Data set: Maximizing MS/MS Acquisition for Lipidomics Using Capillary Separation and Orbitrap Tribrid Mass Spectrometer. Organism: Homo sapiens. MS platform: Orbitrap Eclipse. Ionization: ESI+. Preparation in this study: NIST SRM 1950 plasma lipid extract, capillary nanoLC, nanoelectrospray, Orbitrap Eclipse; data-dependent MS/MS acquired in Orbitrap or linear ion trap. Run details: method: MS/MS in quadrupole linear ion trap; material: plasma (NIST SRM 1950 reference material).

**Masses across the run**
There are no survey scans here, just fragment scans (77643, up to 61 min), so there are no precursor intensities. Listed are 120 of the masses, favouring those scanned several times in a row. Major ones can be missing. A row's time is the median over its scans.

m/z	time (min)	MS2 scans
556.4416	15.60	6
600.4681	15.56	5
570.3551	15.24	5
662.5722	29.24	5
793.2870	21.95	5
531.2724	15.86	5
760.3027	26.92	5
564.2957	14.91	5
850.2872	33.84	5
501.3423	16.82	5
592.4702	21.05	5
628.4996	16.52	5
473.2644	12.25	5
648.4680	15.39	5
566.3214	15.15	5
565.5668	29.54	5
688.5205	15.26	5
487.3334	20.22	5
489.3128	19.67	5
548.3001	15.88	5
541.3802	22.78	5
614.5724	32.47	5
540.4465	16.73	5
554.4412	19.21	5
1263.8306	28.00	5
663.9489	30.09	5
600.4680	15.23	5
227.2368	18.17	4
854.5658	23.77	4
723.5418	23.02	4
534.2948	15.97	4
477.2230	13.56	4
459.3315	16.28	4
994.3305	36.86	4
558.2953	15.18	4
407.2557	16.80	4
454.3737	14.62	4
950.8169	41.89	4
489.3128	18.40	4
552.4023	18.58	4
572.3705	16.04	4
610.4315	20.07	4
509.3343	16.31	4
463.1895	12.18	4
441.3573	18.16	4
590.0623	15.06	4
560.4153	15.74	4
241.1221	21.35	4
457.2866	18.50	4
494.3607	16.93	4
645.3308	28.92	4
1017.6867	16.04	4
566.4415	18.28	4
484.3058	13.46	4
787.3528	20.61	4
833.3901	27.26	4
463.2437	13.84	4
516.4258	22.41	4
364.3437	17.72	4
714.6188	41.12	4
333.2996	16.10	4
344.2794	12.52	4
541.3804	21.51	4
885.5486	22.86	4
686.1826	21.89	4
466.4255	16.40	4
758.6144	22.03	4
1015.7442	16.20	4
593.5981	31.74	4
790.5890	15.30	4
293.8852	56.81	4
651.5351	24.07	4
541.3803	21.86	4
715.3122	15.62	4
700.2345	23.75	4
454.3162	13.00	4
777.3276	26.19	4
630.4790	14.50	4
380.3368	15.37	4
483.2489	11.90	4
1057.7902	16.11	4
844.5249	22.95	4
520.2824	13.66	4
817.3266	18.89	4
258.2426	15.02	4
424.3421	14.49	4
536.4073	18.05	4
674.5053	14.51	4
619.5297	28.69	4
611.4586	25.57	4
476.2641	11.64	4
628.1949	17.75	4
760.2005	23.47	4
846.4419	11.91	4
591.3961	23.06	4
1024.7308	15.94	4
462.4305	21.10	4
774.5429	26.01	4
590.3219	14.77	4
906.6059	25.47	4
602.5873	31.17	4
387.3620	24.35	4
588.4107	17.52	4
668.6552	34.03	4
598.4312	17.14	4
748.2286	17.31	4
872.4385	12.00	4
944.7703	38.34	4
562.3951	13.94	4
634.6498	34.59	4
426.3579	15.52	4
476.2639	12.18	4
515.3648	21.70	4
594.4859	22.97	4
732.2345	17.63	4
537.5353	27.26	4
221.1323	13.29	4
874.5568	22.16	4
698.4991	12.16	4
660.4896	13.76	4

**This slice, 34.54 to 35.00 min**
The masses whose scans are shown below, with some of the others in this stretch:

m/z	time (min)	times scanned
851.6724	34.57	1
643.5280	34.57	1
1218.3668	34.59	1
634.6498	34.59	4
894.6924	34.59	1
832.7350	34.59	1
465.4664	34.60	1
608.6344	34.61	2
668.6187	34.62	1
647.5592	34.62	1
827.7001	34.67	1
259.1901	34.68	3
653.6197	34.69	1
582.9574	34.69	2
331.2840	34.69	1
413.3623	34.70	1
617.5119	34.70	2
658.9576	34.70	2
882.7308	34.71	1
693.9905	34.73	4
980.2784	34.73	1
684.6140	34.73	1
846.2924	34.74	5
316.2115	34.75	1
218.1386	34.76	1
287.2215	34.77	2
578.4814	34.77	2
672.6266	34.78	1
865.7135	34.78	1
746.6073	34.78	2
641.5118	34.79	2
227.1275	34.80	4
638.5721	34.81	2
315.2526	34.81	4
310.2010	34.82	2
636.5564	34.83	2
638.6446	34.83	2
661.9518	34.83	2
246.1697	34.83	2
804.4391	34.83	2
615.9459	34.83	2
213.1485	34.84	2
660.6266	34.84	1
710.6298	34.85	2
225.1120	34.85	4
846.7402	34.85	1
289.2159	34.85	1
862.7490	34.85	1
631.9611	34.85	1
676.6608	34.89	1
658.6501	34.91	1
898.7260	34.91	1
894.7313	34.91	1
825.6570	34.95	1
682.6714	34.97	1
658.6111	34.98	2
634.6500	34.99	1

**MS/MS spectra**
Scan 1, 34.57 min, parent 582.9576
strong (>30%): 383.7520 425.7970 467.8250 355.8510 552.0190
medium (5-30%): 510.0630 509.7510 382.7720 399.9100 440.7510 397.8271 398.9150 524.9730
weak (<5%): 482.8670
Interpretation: Likely inorganic or metal-containing ion. Confidence 0.65.

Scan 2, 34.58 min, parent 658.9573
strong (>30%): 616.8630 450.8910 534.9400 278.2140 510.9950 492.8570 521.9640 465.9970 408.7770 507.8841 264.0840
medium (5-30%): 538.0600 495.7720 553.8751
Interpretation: Likely inorganic or metal-containing ion. Confidence 0.65.

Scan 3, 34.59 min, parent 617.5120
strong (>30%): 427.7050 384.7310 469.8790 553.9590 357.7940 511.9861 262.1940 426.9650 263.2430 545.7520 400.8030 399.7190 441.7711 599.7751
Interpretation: Likely inorganic or metal-containing ion. Confidence 0.65.

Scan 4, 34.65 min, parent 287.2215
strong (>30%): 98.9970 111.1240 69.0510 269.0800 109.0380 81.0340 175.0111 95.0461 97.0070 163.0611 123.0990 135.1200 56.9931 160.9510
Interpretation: Tentative composition C16H31O4+. Some main peaks are unassigned, so the spectrum may be mixed.

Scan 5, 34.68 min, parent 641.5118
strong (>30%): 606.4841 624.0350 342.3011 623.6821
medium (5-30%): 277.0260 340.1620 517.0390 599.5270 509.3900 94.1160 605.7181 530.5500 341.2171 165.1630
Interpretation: Tentative composition C39H70NaO5+. Another ion of the same compound would help confirm this.

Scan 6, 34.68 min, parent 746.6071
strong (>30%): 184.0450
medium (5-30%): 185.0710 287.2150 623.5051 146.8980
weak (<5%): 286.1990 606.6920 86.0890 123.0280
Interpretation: Tentative composition C42H85NO7P+.

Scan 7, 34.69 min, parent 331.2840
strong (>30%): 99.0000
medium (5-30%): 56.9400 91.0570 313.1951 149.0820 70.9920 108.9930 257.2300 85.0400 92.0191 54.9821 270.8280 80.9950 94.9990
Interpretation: No confident formula. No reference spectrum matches.

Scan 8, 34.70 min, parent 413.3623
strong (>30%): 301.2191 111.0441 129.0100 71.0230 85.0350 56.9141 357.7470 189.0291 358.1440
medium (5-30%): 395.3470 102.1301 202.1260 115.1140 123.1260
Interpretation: Tentative composition C25H49O4+. Some main peaks are unassigned, so the spectrum may be mixed.

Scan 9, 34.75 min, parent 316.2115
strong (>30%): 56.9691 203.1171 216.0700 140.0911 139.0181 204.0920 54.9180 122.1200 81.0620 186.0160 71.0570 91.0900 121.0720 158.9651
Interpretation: No confident formula. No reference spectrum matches.

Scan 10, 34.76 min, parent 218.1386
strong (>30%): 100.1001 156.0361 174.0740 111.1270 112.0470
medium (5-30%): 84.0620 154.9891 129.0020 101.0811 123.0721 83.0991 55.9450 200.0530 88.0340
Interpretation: Tentative composition C10H20NO4+. Some main peaks are unassigned, so the spectrum may be mixed.

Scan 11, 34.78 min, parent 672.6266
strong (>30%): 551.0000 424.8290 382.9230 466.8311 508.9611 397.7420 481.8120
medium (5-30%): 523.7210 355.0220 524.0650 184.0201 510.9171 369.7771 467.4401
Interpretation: Tentative composition C42H83NNaO3+. Another ion of the same compound would help confirm this. Some main peaks are unassigned, so the spectrum may be mixed.

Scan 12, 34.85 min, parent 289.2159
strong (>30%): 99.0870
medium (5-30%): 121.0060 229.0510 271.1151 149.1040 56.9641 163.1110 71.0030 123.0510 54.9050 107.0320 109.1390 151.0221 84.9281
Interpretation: Tentative composition C19H29O2+. Some main peaks are unassigned, so the spectrum may be mixed.

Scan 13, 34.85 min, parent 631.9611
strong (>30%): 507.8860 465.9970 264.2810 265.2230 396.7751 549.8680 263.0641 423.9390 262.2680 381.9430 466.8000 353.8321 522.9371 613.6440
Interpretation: Likely inorganic or metal-containing ion. Confidence 0.65.

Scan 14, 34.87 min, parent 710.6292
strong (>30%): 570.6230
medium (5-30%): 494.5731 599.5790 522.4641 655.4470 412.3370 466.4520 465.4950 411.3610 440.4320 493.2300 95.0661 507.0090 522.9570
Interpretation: Tentative composition C43H84NO6+. This scan alone may not settle the call.

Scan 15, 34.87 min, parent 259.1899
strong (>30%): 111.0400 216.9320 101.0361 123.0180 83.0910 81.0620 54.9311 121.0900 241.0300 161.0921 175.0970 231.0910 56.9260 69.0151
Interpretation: No confident formula. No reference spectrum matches.

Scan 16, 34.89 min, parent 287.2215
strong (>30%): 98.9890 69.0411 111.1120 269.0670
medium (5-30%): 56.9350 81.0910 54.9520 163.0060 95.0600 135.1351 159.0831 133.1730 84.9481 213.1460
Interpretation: Tentative composition C16H31O4+. Some main peaks are unassigned, so the spectrum may be mixed.

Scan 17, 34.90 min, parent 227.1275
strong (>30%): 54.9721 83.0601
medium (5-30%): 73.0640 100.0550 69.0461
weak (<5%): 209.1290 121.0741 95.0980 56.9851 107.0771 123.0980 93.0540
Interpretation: Ion formula C12H19O4+; adduct and structure open. This scan alone may not settle the call. Some main peaks are unassigned, so the spectrum may be mixed.

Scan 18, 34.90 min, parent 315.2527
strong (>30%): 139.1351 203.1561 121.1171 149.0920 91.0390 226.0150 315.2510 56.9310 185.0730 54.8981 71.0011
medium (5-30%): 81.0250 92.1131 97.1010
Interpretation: Ion formula C18H35O4+; adduct and structure open. This scan alone may not settle the call. Some main peaks are unassigned, so the spectrum may be mixed.

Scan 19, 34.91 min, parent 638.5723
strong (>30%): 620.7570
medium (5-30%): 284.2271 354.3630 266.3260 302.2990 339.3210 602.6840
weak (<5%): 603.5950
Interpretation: Tentative composition C39H76NO5+. This scan alone may not settle the call. Some main peaks are unassigned, so the spectrum may be mixed.

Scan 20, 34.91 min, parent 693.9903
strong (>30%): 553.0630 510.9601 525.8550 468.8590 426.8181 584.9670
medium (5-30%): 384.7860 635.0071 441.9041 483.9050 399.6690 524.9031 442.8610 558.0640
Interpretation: Likely inorganic or metal-containing ion. Confidence 0.65.

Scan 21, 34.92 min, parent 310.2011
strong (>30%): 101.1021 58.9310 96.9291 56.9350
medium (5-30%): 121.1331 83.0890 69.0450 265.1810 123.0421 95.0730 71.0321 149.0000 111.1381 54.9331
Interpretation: Tentative composition C17H28NO4+. This scan alone may not settle the call. Some main peaks are unassigned, so the spectrum may be mixed.

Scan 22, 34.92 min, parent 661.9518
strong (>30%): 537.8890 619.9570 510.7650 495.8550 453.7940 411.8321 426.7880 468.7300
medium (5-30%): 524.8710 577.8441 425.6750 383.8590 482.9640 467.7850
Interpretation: Likely inorganic or metal-containing ion. Confidence 0.65.

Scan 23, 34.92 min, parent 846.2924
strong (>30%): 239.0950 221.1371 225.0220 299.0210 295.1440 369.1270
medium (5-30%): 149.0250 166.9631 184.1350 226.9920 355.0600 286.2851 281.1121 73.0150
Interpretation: Likely siloxane background ion. This scan alone may not settle the call. Confidence 0.93.

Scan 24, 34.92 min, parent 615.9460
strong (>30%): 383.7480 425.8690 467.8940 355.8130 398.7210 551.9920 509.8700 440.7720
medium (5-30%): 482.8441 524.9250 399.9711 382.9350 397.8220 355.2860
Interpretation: Likely inorganic or metal-containing ion. Confidence 0.65.

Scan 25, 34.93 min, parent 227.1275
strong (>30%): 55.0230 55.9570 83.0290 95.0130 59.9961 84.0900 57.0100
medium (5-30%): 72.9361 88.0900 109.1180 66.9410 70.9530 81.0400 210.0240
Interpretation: Ion formula C12H19O4+; adduct and structure open. This scan alone may not settle the call. Some main peaks are unassigned, so the spectrum may be mixed.

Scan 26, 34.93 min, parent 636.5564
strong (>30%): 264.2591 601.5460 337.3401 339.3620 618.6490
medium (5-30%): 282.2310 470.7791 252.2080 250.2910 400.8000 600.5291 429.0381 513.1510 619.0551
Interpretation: Tentative composition C39H74NO5+. Some main peaks are unassigned, so the spectrum may be mixed.

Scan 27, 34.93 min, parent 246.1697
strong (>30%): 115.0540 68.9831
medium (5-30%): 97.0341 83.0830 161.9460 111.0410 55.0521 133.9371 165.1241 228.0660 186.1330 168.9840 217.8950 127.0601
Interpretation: Tentative composition C12H24NO4+. Some main peaks are unassigned, so the spectrum may be mixed.

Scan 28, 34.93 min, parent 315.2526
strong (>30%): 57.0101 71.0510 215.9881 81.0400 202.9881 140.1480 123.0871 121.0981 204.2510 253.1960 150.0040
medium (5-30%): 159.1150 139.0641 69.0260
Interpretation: Ion formula C18H35O4+; adduct and structure open. This scan alone may not settle the call. Some main peaks are unassigned, so the spectrum may be mixed.

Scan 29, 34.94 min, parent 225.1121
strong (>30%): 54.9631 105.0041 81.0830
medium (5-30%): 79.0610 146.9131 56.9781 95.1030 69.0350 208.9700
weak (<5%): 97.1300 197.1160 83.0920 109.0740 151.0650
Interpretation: Ion formula C12H17O4+; adduct and structure open. This scan alone may not settle the call.

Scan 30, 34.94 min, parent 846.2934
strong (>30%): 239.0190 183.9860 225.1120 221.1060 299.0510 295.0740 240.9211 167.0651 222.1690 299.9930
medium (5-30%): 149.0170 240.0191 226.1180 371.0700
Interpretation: Likely siloxane background ion. This scan alone may not settle the call. Confidence 0.93.

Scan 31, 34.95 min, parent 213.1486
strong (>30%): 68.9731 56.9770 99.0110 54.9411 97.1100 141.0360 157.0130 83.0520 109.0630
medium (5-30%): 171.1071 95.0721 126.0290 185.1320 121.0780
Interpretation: No confident formula. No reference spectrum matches.

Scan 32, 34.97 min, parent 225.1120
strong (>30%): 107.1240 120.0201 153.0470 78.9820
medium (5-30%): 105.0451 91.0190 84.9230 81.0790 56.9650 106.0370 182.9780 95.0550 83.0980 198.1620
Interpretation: Ion formula C12H17O4+; adduct and structure open. This scan alone may not settle the call. Some main peaks are unassigned, so the spectrum may be mixed.

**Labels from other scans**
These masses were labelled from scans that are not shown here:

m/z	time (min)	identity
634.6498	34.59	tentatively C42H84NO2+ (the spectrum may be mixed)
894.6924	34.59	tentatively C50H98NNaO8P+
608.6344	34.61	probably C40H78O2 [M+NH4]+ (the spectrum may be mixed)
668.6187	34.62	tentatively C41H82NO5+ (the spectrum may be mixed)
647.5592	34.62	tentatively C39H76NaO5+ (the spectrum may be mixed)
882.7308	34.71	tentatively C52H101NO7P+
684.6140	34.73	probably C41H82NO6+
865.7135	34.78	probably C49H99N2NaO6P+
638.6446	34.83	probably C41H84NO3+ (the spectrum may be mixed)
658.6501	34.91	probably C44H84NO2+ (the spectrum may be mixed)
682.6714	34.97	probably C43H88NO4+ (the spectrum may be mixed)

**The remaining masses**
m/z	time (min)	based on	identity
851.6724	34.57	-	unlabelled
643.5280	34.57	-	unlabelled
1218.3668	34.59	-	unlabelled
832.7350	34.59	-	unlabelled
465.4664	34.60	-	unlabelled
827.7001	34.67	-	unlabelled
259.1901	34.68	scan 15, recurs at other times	unlabelled (perhaps background, or a peak's tail)
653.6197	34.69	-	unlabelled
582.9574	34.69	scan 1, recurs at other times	probably an inorganic or metal-containing ion (perhaps background, or a peak's tail)
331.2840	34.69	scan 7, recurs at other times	unlabelled (perhaps background, or a peak's tail)
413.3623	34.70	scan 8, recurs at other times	tentatively C25H49O4+ (the spectrum may be mixed) (perhaps background, or a peak's tail)
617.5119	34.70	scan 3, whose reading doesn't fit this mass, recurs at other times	unlabelled (perhaps background, or a peak's tail)
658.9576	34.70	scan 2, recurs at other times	probably an inorganic or metal-containing ion (perhaps background, or a peak's tail)
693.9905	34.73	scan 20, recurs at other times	probably an inorganic or metal-containing ion (perhaps background, or a peak's tail)
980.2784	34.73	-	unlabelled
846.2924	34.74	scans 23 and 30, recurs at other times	probably a siloxane background ion (perhaps background, or a peak's tail)
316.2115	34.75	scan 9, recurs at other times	unlabelled (perhaps background, or a peak's tail)
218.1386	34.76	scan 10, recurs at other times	tentatively C10H20NO4+ (the spectrum may be mixed) (perhaps background, or a peak's tail)
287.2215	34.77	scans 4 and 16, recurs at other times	tentatively C16H31O4+ (the spectrum may be mixed) (perhaps background, or a peak's tail)
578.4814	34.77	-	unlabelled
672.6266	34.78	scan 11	tentatively C42H83NNaO3+ (the spectrum may be mixed)
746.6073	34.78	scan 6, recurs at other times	tentatively C42H85NO7P+ (perhaps background, or a peak's tail)
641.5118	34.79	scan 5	tentatively C39H70NaO5+
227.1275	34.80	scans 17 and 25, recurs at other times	probably C12H19O4+ (the spectrum may be mixed) (perhaps background, or a peak's tail)
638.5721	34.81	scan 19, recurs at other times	tentatively C39H76NO5+ (the spectrum may be mixed) (perhaps background, or a peak's tail)
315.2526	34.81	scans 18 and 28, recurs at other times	probably C18H35O4+ (the spectrum may be mixed) (perhaps background, or a peak's tail)
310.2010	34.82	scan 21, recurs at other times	tentatively C17H28NO4+ (the spectrum may be mixed) (perhaps background, or a peak's tail)
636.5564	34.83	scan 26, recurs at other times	tentatively C39H74NO5+ (the spectrum may be mixed) (perhaps background, or a peak's tail)
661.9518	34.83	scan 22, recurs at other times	probably an inorganic or metal-containing ion (perhaps background, or a peak's tail)
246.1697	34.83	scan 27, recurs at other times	tentatively C12H24NO4+ (the spectrum may be mixed) (perhaps background, or a peak's tail)
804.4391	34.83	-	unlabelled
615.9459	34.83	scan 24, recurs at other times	probably an inorganic or metal-containing ion (perhaps background, or a peak's tail)
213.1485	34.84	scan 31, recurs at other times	unlabelled (perhaps background, or a peak's tail)
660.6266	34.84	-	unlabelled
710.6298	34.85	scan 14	tentatively C43H84NO6+
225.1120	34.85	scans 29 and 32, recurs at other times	probably C12H17O4+ (perhaps background, or a peak's tail)
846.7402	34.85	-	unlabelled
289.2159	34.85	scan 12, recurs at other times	tentatively C19H29O2+ (the spectrum may be mixed) (perhaps background, or a peak's tail)
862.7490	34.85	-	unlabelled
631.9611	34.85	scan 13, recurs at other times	probably an inorganic or metal-containing ion (perhaps background, or a peak's tail)
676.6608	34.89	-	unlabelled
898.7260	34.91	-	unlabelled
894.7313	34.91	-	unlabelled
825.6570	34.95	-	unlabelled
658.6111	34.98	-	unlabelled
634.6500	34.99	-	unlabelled